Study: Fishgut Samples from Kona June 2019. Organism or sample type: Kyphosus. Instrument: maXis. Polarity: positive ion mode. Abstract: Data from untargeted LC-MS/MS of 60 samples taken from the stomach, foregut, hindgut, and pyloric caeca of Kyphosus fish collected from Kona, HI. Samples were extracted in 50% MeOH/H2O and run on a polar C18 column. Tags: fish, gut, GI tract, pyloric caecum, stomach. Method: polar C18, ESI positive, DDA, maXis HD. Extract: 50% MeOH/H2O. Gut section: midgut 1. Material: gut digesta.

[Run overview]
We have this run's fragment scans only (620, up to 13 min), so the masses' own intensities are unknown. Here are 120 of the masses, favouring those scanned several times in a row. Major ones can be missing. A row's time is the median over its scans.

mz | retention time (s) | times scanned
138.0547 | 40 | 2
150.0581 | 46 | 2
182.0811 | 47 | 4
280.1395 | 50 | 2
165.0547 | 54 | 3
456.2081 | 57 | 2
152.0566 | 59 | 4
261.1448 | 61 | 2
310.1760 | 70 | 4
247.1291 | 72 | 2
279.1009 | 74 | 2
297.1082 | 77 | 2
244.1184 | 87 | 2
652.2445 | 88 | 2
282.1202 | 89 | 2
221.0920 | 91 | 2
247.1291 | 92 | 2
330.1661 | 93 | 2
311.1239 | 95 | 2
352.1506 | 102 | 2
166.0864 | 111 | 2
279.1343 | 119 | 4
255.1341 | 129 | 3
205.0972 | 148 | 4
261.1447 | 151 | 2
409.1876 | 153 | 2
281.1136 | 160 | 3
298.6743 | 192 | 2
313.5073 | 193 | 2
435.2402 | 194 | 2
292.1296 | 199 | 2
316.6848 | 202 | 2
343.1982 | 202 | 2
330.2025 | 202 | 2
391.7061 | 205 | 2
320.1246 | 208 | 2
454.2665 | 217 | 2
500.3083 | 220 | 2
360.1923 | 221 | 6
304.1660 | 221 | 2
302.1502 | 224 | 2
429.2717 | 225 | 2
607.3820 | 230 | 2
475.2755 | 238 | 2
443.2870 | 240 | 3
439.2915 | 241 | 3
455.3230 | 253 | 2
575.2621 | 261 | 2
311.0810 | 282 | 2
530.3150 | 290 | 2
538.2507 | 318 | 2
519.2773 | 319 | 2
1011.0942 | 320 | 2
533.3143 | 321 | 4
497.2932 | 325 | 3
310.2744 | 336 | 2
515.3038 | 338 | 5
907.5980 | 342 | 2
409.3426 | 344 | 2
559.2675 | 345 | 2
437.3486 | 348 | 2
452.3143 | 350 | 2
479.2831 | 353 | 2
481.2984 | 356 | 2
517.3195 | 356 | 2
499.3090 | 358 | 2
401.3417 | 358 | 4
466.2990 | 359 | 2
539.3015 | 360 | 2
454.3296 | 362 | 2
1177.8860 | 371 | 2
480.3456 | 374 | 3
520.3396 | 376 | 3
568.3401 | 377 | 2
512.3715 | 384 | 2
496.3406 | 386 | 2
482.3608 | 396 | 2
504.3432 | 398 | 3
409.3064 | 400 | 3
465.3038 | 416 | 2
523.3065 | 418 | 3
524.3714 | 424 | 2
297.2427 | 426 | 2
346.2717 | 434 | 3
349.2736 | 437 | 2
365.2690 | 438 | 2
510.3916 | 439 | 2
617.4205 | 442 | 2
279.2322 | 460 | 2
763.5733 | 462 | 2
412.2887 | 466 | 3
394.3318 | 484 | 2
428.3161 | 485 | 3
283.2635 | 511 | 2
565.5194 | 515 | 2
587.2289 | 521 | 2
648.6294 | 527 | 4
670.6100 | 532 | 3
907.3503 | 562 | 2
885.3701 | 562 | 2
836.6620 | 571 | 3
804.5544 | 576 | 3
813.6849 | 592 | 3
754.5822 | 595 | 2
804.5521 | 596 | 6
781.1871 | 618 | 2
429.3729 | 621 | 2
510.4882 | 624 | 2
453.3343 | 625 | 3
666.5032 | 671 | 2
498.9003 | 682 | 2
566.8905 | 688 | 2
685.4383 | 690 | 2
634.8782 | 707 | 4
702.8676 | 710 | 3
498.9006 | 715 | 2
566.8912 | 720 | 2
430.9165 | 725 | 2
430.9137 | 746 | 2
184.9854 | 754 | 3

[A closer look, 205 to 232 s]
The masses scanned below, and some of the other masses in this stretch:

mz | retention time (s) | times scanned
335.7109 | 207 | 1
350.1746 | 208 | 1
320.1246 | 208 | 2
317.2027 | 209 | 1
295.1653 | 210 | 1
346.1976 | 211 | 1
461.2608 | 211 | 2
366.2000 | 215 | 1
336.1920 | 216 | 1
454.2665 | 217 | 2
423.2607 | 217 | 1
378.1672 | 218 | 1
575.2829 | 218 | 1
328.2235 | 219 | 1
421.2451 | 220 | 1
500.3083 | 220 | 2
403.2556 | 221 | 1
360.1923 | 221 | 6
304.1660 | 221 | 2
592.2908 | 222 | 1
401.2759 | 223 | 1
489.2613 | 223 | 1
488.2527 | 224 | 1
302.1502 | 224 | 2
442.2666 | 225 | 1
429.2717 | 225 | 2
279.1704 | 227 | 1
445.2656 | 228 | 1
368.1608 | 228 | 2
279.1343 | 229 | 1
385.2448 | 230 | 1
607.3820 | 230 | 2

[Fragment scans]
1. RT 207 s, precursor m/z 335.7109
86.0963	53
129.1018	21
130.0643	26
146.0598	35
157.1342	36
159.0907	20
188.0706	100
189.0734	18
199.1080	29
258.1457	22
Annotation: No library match. Formula: undetermined. Fragments with one fitting formula: 130.0643 C9H8N+, 129.1018 C6H13N2O+, 86.0963 C5H12N+. Possible markers: 130.0643 (indole methylene), 86.0963 (leucine or isoleucine immonium).

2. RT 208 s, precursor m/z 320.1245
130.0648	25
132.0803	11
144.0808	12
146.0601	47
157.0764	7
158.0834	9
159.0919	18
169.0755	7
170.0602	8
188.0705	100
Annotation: [M+H]+ of C15H17N3O5; a weak lead is aspartyltryptophan, NC(CC(=O)O)C(=O)NC(Cc1c[nH]c2ccccc12)C(=O)O or something close to it. Confidence 0.61. Class: Carboxylic acids and derivatives.
Annotated peaks:
  188.0705 C11H10NO2+ (loss of C4H8N2O3)
  170.0602 C11H8NO+ (loss of C4H10N2O4)
  169.0755 C11H9N2+ (loss of C4H9NO5)
  159.0919 C10H11N2+ (loss of C5H7NO5)
  157.0764 C10H9N2+ (loss of C5H9NO5)
  146.0601 C9H8NO+ (loss of C6H10N2O4)
  144.0808 C10H10N+ (loss of C5H8N2O5)
  132.0803 C9H10N+ (loss of C6H8N2O5)
  130.0648 C9H8N+ (loss of C6H10N2O5)

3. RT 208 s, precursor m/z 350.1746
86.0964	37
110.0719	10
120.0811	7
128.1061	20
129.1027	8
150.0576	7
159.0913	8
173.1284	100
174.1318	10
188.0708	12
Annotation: Likely formula C14H27N3O5S ([M+H]+, ion C14H28N3O5S+). Confidence 0.94. Class: Carboxylic acids and derivatives.
Annotated peaks:
  188.0708 C11H10NO2+
  173.1284 C8H17N2O2+ (loss of C6H11NO3S)
  159.0913 C10H11N2+
  150.0576 C5H12NO2S+
  129.1027 C6H13N2O+
  128.1061 C7H14NO+
  120.0811 C8H10N+
  110.0719 C5H8N3+
  86.0964 C5H12N+
Candidates for C14H27N3O5S [M+H]+, with the chance of each:
  Ser-Ile-Met, CCC(C)C(NC(=O)C(N)CO)C(=O)NC(CCSC)C(=O)O (0.11)
  Ser-Leu-Met, CSCCC(NC(=O)C(CC(C)C)NC(=O)C(N)CO)C(=O)O (0.06)
  not listed (0.83)

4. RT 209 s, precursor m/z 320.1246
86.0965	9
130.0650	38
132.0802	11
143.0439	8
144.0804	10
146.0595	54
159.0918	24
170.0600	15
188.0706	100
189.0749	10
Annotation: [M+H]+ of C15H17N3O5; a weak lead is aspartyltryptophan, NC(CC(=O)O)C(=O)NC(Cc1c[nH]c2ccccc12)C(=O)O or something close to it. Confidence 0.60.
Annotated peaks:
  188.0706 C11H10NO2+ (loss of C4H8N2O3)
  170.0600 C11H8NO+ (loss of C4H10N2O4)
  159.0918 C10H11N2+ (loss of C5H7NO5)
  146.0595 C9H8NO+ (loss of C6H10N2O4)
  144.0804 C10H10N+ (loss of C5H8N2O5)
  132.0802 C9H10N+ (loss of C6H8N2O5)
  130.0650 C9H8N+ (loss of C6H10N2O5)
  86.0965 C5H12N+

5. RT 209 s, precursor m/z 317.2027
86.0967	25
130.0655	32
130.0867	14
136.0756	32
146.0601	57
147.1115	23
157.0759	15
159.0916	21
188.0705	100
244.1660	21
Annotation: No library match. Formula: undetermined. Fragments with one fitting formula: 159.0916 C10H11N2+, 157.0759 C10H9N2+, 130.0867 C6H12NO2+, 130.0655 C9H8N+, 86.0967 C5H12N+. Possible markers: 159.0916 (tryptophan immonium), 130.0655 (indole methylene), 86.0967 (leucine or isoleucine immonium).

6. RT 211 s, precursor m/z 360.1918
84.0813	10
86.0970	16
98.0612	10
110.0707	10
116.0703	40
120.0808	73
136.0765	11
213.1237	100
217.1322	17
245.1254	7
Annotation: Likely Phe-Pro-Pro, NC(Cc1ccccc1)C(=O)N1CCCC1C(=O)N1CCCC1C(=O)O or a close isomer (C19H25N3O4, [M+H]+). Confidence 0.73. Class: Polypeptides.
Annotated peaks:
  213.1237 C10H17N2O3+ (loss of C9H9NO)
  120.0808 C8H10N+
  116.0703 C5H10NO2+
  110.0707 C5H8N3+
  86.0970 C5H12N+
  84.0813 C5H10N+

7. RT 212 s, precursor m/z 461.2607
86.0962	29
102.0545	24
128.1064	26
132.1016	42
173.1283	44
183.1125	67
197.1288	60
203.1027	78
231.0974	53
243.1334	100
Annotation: Likely formula C20H36N4O8 ([M+H]+, ion C20H37N4O8+). Confidence 0.99.
Annotated peaks:
  243.1334 C11H19N2O4+
  231.0974 C9H15N2O5+
  203.1027 C8H15N2O4+
  197.1288 C10H17N2O2+
  183.1125 C9H15N2O2+
  173.1283 C8H17N2O2+
  132.1016 C6H14NO2+
  128.1064 C7H14NO+
  102.0545 C4H8NO2+
  86.0962 C5H12N+
Candidates for C20H36N4O8 [M+H]+, with the chance of each:
  CC(C)CC(NC(=O)C(CCC(=O)O)NC(=O)C(NC(=O)C(N)C(C)C)C(C)O)C(=O)O (in silico) (0.09)
  CCC(C)C(NC(=O)C(CCC(=O)O)NC(=O)C(NC(=O)C(N)C(C)C)C(C)O)C(=O)O (in silico) (0.06)
  not listed (0.85)

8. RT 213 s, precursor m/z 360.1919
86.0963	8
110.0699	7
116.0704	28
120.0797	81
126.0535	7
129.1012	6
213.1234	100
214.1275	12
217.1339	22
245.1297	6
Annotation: Likely Phe-Pro-Pro, NC(Cc1ccccc1)C(=O)N1CCCC1C(=O)N1CCCC1C(=O)O or a close isomer (C19H25N3O4, [M+H]+). Confidence 0.75. Class: Polypeptides.
Annotated peaks:
  217.1339 C13H17N2O+ (loss of C6H9NO3)
  213.1234 C10H17N2O3+ (loss of C9H9NO)
  129.1012 C6H13N2O+
  120.0797 C8H10N+
  116.0704 C5H10NO2+
  86.0963 C5H12N+

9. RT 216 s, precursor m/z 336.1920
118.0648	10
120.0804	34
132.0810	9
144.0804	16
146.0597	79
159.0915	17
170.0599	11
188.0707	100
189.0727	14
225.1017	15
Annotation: Likely formula C17H25N3O4 ([M+H]+, ion C17H26N3O4+). Confidence 0.97.
Annotated peaks:
  225.1017 C14H13N2O+
  188.0707 C11H10NO2+ (loss of C6H16N2O2)
  170.0599 C11H8NO+
  159.0915 C10H11N2+ (loss of C7H15NO4)
  146.0597 C9H8NO+ (loss of C8H18N2O3)
  144.0804 C10H10N+ (loss of C7H16N2O4)
  132.0810 C9H10N+
  120.0804 C8H10N+
  118.0648 C8H8N+

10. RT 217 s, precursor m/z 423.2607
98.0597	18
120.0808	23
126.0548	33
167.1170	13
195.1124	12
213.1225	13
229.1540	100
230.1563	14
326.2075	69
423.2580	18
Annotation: Likely formula C21H34N4O5 ([M+H]+, ion C21H35N4O5+). Confidence 0.98. Class: Polypeptides.
Annotated peaks:
  423.2580 C21H35N4O5+ precursor
  326.2075 C16H28N3O4+ (loss of C5H7NO)
  229.1540 C11H21N2O3+ (loss of C10H14N2O2)
  213.1225 C10H17N2O3+
  195.1124 C10H15N2O2+
  167.1170 C9H15N2O+
  126.0548 C6H8NO2+
  120.0808 C8H10N+
  98.0597 C5H8NO+
Candidates for C21H34N4O5 [M+H]+, with the chance of each:
  CCC(C)C(NC(=O)C1CCCN1C(=O)C1CCCN1C(=O)C1CCCN1)C(=O)O (in silico) (0.14)
  CC(C)CC(NC(=O)C1CCCN1C(=O)C1CCCN1C(=O)C1CCCN1)C(=O)O (in silico) (0.07)
  not listed (0.79)

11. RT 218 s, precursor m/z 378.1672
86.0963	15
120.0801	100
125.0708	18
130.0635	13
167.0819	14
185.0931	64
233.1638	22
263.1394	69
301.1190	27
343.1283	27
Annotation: [M+H]+ of C18H23N3O6; a weak lead is Asp-Pro-Phe, NC(CC(=O)O)C(=O)N1CCCC1C(=O)NC(Cc1ccccc1)C(=O)O or something close to it. Confidence 0.50. Class: Polypeptides.
Annotated peaks:
  343.1283 C18H19N2O5+ (loss of H2O + NH3)
  301.1190 C16H17N2O4+ (loss of C2H7NO2)
  263.1394 C14H19N2O3+ (loss of C4H5NO3)
  233.1638 C14H21N2O+ (loss of C4H3NO5)
  167.0819 C8H11N2O2+
  125.0708 C6H9N2O+
  120.0801 C8H10N+
  86.0963 C5H12N+

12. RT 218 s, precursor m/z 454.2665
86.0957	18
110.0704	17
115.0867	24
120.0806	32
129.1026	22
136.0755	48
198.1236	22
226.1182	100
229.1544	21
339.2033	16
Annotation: Likely formula C21H35N5O6 ([M+H]+, ion C21H36N5O6+). Confidence 0.95. Class: Polypeptides.
Annotated peaks:
  229.1544 C11H21N2O3+
  226.1182 C10H16N3O3+
  198.1236 C9H16N3O2+
  136.0755 C8H10NO+
  129.1026 C6H13N2O+
  120.0806 C8H10N+
  115.0867 C5H11N2O+
  110.0704 C5H8N3+
  86.0957 C5H12N+
Candidates for C21H35N5O6 [M+H]+, with the chance of each:
  CC(C)CC(NC(=O)C(CCC(N)=O)NC(=O)C1CCCN1)C(=O)N1CCCC1C(=O)O (in silico) (0.05)
  CCC(C)C(NC(=O)C(CCC(N)=O)NC(=O)C1CCCN1)C(=O)N1CCCC1C(=O)O (in silico) (0.05)
  not listed (0.90)

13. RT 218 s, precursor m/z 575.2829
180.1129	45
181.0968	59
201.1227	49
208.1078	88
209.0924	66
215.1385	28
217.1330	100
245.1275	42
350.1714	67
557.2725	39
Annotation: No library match. Formula: undetermined. Precursor loses H2O to 557.2725.

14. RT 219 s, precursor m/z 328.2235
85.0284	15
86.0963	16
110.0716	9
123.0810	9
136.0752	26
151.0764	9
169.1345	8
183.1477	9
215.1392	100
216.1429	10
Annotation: Likely formula C16H29N3O4 ([M+H]+, ion C16H30N3O4+). Confidence 0.97.
Annotated peaks:
  215.1392 C10H19N2O3+ (loss of C6H11NO)
  136.0752 C8H10NO+ (loss of C8H20N2O3)
  123.0810 C8H11O+
  110.0716 C5H8N3+
  86.0963 C5H12N+
  85.0284 C4H5O2+

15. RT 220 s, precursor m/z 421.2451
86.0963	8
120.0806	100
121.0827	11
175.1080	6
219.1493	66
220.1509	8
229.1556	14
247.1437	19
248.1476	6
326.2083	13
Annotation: Best ion formula, uncertain: C21H33N4O5+. Another ion of the same compound would help confirm this. Confidence 0.55.
Annotated peaks:
  247.1437 C14H19N2O2+ (loss of C7H14N2O3)
  219.1493 C13H19N2O+
  175.1080 C7H15N2O3+
  120.0806 C8H10N+
  86.0963 C5H12N+

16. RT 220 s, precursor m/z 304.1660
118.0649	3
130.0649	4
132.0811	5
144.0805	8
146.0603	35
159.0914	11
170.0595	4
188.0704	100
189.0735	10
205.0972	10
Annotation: [M+H]+ of C16H21N3O3; a weak lead is Val-trp, CC(C)C(N)C(=O)NC(Cc1c[nH]c2ccccc12)C(=O)O or something close to it. Confidence 0.63. Class: Carboxylic acids and derivatives.
Annotated peaks:
  205.0972 C11H13N2O2+ (loss of C5H9NO)
  188.0704 C11H10NO2+ (loss of C5H12N2O)
  159.0914 C10H11N2+ (loss of C6H11NO3)
  146.0603 C9H8NO+ (loss of C7H14N2O2)
  144.0805 C10H10N+ (loss of C6H12N2O3)
  132.0811 C9H10N+ (loss of C7H12N2O3)

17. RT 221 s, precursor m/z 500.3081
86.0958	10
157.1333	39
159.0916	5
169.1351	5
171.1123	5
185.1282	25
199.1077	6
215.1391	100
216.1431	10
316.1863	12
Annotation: Likely formula C23H41N5O7 ([M+H]+, ion C23H42N5O7+). Confidence 0.98. Class: Polypeptides.
Annotated peaks:
  316.1863 C14H26N3O5+ (loss of C9H16N2O2)
  215.1391 C10H19N2O3+
  199.1077 C9H15N2O3+
  185.1282 C9H17N2O2+
  171.1123 C8H15N2O2+
  159.0916 C10H11N2+
  157.1333 C8H17N2O+
  86.0958 C5H12N+
Candidates for C23H41N5O7 [M+H]+, with the chance of each:
  CCC(C)C(NC(=O)C(C)N)C(=O)NC(C(=O)N1CCCC1C(=O)NC(C(=O)O)C(C)C)C(C)O (in silico) (0.05)
  CC(C)CC(NC(=O)C(C)N)C(=O)NC(C(=O)N1CCCC1C(=O)NC(C(=O)O)C(C)C)C(C)O (in silico) (0.05)
  CCC(C)C(N)C(=O)NC(C)C(=O)NC(C(=O)N1CCCC1C(=O)NC(C(=O)O)C(C)C)C(C)O (in silico) (0.04)
  not listed (0.86)

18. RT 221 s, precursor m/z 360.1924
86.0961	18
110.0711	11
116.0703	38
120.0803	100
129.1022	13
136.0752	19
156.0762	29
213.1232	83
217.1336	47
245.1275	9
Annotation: Likely Phe-Pro-Pro, NC(Cc1ccccc1)C(=O)N1CCCC1C(=O)N1CCCC1C(=O)O or a close isomer (C19H25N3O4, [M+H]+). Confidence 0.72. Class: Polypeptides.
Annotated peaks:
  245.1275 C14H17N2O2+ (loss of C5H9NO2)
  217.1336 C13H17N2O+ (loss of C6H9NO3)
  213.1232 C10H17N2O3+ (loss of C9H9NO)
  156.0762 C6H10N3O2+
  136.0752 C8H10NO+
  129.1022 C6H13N2O+
  120.0803 C8H10N+
  116.0703 C5H10NO2+
  110.0711 C5H8N3+
  86.0961 C5H12N+

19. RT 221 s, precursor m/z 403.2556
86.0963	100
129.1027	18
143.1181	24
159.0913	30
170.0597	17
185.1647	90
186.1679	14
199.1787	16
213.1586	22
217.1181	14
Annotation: Likely formula C18H34N4O6 ([M+H]+, ion C18H35N4O6+). Confidence 0.91.
Annotated peaks:
  217.1181 C9H17N2O4+ (loss of C9H18N2O2)
  213.1586 C11H21N2O2+ (loss of C7H14N2O4)
  185.1647 C10H21N2O+
  170.0597 C11H8NO+
  159.0913 C10H11N2+
  143.1181 C7H15N2O+
  129.1027 C6H13N2O+
  86.0963 C5H12N+

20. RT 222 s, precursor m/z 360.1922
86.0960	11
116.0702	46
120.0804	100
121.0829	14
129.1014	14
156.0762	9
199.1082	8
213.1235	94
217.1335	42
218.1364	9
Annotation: Likely Phe-Pro-Pro, NC(Cc1ccccc1)C(=O)N1CCCC1C(=O)N1CCCC1C(=O)O or a close isomer (C19H25N3O4, [M+H]+). Confidence 0.74. Class: Polypeptides.
Annotated peaks:
  217.1335 C13H17N2O+ (loss of C6H9NO3)
  213.1235 C10H17N2O3+ (loss of C9H9NO)
  199.1082 C9H15N2O3+ (loss of C10H11NO)
  156.0762 C6H10N3O2+
  129.1014 C6H13N2O+
  120.0804 C8H10N+
  116.0702 C5H10NO2+
  86.0960 C5H12N+

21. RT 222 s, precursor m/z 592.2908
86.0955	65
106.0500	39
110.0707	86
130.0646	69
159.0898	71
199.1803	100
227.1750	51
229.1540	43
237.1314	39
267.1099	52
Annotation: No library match. Formula: undetermined. Fragments with one fitting formula: 130.0646 C9H8N+, 110.0707 C5H8N3+, 106.0500 C3H8NO3+. Possible markers: 130.0646 (indole methylene), 110.0707 (histidine immonium).

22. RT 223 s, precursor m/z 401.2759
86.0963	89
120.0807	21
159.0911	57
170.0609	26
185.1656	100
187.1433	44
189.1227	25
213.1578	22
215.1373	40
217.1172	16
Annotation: Best ion formula, uncertain: C19H37N4O5+. Confidence 0.52.
Annotated peaks:
  217.1172 C9H17N2O4+ (loss of C10H20N2O)
  189.1227 C8H17N2O3+
  187.1433 C9H19N2O2+
  159.0911 C10H11N2+
  120.0807 C8H10N+
  86.0963 C5H12N+

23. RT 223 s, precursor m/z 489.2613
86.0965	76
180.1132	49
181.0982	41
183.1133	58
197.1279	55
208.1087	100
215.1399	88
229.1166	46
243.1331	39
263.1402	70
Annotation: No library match. Formula: undetermined. Fragments with one fitting formula: 86.0965 C5H12N+. Possible markers: 86.0965 (leucine or isoleucine immonium).

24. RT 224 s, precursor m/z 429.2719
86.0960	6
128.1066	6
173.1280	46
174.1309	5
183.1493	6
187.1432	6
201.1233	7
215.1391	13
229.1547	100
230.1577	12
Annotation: Likely formula C20H36N4O6 ([M+H]+, ion C20H37N4O6+). Confidence 0.99.
Annotated peaks:
  229.1547 C11H21N2O3+
  215.1391 C10H19N2O3+
  201.1233 C9H17N2O3+
  187.1432 C9H19N2O2+
  183.1493 C10H19N2O+
  173.1280 C8H17N2O2+
  128.1066 C7H14NO+
  86.0960 C5H12N+
Candidates for C20H36N4O6 [M+H]+, with the chance of each:
  CCC(C)C(NC(=O)C1CCCN1C(=O)C(NC(=O)C(N)C(C)O)C(C)C)C(=O)O (in silico) (0.07)
  CC(C)CC(NC(=O)C1CCCN1C(=O)C(NC(=O)C(N)C(C)O)C(C)C)C(=O)O (in silico) (0.06)
  not listed (0.87)

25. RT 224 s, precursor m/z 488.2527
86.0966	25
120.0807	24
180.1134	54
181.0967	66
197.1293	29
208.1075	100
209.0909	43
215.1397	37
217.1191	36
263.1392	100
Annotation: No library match. Formula: undetermined. Fragments with one fitting formula: 120.0807 C8H10N+, 86.0966 C5H12N+. Possible markers: 120.0807 (phenylalanine immonium), 86.0966 (leucine or isoleucine immonium).

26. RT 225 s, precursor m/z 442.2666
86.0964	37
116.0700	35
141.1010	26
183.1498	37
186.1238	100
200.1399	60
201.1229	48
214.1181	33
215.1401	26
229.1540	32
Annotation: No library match. Formula: undetermined. Fragments with one fitting formula: 116.0700 C5H10NO2+, 86.0964 C5H12N+. Possible markers: 86.0964 (leucine or isoleucine immonium).

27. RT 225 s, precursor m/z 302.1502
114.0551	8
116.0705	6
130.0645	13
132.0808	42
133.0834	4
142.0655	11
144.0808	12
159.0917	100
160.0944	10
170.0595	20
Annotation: Likely trp-pro, NC(Cc1c[nH]c2ccccc12)C(=O)N1CCCC1C(=O)O or a close isomer (C16H19N3O3, [M+H]+). Confidence 0.85.
Annotated peaks:
  170.0595 C11H8NO+ (loss of C5H12N2O2)
  159.0917 C10H11N2+ (loss of C6H9NO3)
  144.0808 C10H10N+ (loss of C6H10N2O3)
  142.0655 C10H8N+ (loss of C6H12N2O3)
  132.0808 C9H10N+ (loss of C7H10N2O3)
  130.0645 C9H8N+ (loss of C7H12N2O3)
  116.0705 C5H10NO2+ (loss of C11H10N2O)
  114.0551 C5H8NO2+ (loss of C11H12N2O)

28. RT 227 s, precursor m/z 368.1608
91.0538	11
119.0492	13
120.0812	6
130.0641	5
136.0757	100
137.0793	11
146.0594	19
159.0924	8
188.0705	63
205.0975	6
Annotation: Likely YW dipeptide, NC(Cc1ccc(O)cc1)C(=O)NC(Cc1c[nH]c2ccccc12)C(=O)O or a close isomer (C20H21N3O4, [M+H]+). Confidence 0.74. Class: Carboxylic acids and derivatives.
Annotated peaks:
  205.0975 C11H13N2O2+ (loss of C9H9NO2)
  188.0705 C11H10NO2+ (loss of C9H12N2O2)
  159.0924 C10H11N2+
  146.0594 C9H8NO+
  136.0757 C8H10NO+
  130.0641 C9H8N+
  120.0812 C8H10N+
  119.0492 C8H7O+
  91.0538 C7H7+

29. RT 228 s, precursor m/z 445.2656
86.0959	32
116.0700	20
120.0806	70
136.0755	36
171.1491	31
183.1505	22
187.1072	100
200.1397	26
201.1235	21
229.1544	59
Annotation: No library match. Ranked ion formulas (unconfirmed): C20H37N4O7+, score 0.09. Fragments with one fitting formula: 171.1491 C9H19N2O+, 136.0755 C8H10NO+, 120.0806 C8H10N+, 116.0700 C5H10NO2+, 86.0959 C5H12N+. Possible markers: 136.0755 (tyrosine immonium), 120.0806 (phenylalanine immonium), 86.0959 (leucine or isoleucine immonium).

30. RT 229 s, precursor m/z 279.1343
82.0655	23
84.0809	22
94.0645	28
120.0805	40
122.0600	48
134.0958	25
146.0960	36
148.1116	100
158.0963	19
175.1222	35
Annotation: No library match. Ranked ion formulas (unconfirmed): C14H19N2O4+, score 0.54. Top candidate: [M+H]+ of C14H18N2O4. Under C14H19N2O4+: fragment formulas: 175.1222 C11H15N2+, 158.0963 C11H12N+, 148.1116 C10H14N+, 146.0960 C10H12N+, 134.0958 C9H12N+, 122.0600 C7H8NO+, 120.0805 C8H10N+, 94.0645 C6H8N+, 84.0809 C5H10N+, 82.0655 C5H8N+.

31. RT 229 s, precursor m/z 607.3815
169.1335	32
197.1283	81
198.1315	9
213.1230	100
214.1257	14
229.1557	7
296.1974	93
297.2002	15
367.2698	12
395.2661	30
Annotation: [M+H]+ of C30H50N6O7; a weak lead is CC(C)C(NC(=O)C1CCCN1)C(=O)NC(C(=O)NC(C(=O)N1CCCC1C(=O)N1CCCC1C(=O)O)C(C)C)C(C)C or something close to it. Confidence 0.64. Class: Polypeptides.
Annotated peaks:
  296.1974 C15H26N3O3+
  213.1230 C10H17N2O3+
  197.1283 C10H17N2O2+
  169.1335 C9H17N2O+

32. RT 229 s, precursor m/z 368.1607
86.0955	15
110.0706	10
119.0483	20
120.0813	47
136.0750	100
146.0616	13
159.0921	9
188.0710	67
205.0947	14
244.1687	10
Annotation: Likely YW dipeptide, NC(Cc1ccc(O)cc1)C(=O)NC(Cc1c[nH]c2ccccc12)C(=O)O or a close isomer (C20H21N3O4, [M+H]+). Confidence 0.71. Class: Carboxylic acids and derivatives.
Annotated peaks:
  188.0710 C11H10NO2+ (loss of C9H12N2O2)
  159.0921 C10H11N2+
  136.0750 C8H10NO+
  120.0813 C8H10N+
  119.0483 C8H7O+
  110.0706 C5H8N3+
  86.0955 C5H12N+

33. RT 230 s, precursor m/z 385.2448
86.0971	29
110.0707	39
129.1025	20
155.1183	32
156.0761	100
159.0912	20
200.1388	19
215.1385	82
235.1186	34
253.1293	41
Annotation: Best ion formula, uncertain: C18H33N4O5+. Confidence 0.78.
Annotated peaks:
  253.1293 C11H17N4O3+ (loss of C7H16O2)
  215.1385 C10H19N2O3+ (loss of C8H14N2O2)
  200.1388 C9H18N3O2+ (loss of C9H15NO3)
  159.0912 C10H11N2+
  156.0761 C6H10N3O2+
  155.1183 C8H15N2O+
  129.1025 C6H13N2O+
  110.0707 C5H8N3+
  86.0971 C5H12N+

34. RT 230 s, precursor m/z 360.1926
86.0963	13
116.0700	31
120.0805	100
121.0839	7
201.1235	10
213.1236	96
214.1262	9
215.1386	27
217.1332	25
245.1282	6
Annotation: Likely Phe-Pro-Pro, NC(Cc1ccccc1)C(=O)N1CCCC1C(=O)N1CCCC1C(=O)O or a close isomer (C19H25N3O4, [M+H]+). Confidence 0.74. Class: Polypeptides.
Annotated peaks:
  245.1282 C14H17N2O2+ (loss of C5H9NO2)
  217.1332 C13H17N2O+ (loss of C6H9NO3)
  215.1386 C10H19N2O3+ (loss of C9H7NO)
  213.1236 C10H17N2O3+ (loss of C9H9NO)
  201.1235 C9H17N2O3+ (loss of C10H9NO)
  120.0805 C8H10N+
  116.0700 C5H10NO2+
  86.0963 C5H12N+

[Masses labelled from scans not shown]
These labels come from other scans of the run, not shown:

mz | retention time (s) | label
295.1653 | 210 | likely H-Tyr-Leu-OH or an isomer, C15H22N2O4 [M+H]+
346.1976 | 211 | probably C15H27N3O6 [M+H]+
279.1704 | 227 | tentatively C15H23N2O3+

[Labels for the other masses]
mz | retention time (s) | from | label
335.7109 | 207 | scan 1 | unassigned
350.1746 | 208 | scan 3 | probably C14H27N3O5S [M+H]+
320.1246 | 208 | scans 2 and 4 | tentatively aspartyltryptophan or an isomer, C15H17N3O5 [M+H]+
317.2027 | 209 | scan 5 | unassigned
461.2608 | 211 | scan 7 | probably C20H36N4O8 [M+H]+
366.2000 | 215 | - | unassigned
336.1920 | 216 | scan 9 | probably C17H25N3O4 [M+H]+
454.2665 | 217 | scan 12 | probably C21H35N5O6 [M+H]+
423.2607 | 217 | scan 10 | probably C21H34N4O5 [M+H]+
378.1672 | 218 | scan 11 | tentatively Asp-Pro-Phe or an isomer, C18H23N3O6 [M+H]+
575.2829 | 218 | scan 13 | unassigned
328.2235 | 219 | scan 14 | probably C16H29N3O4 [M+H]+
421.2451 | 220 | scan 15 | tentatively C21H33N4O5+
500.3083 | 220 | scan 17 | probably C23H41N5O7 [M+H]+
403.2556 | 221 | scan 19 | probably C18H34N4O6 [M+H]+
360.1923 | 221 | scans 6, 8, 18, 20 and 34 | likely Phe-Pro-Pro or an isomer, C19H25N3O4 [M+H]+
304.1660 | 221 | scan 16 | tentatively Val-trp or an isomer, C16H21N3O3 [M+H]+
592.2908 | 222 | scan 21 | unassigned
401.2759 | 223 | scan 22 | tentatively C19H37N4O5+
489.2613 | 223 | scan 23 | unassigned
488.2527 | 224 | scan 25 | unassigned
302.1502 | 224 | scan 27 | likely trp-pro or an isomer, C16H19N3O3 [M+H]+
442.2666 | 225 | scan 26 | unassigned
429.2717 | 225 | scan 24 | probably C20H36N4O6 [M+H]+
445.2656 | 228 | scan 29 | unassigned
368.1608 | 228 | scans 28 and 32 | likely YW dipeptide or an isomer, C20H21N3O4 [M+H]+
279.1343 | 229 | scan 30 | unassigned
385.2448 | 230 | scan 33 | tentatively C18H33N4O5+
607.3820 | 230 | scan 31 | tentatively CC(C)C(NC(=O)C1CCCN1)C(=O)NC(C(=O)NC(C(=O)N1CCCC1C(=O)N1CCCC1C(=O)O)C(C)C)C(C)C or an isomer, C30H50N6O7 [M+H]+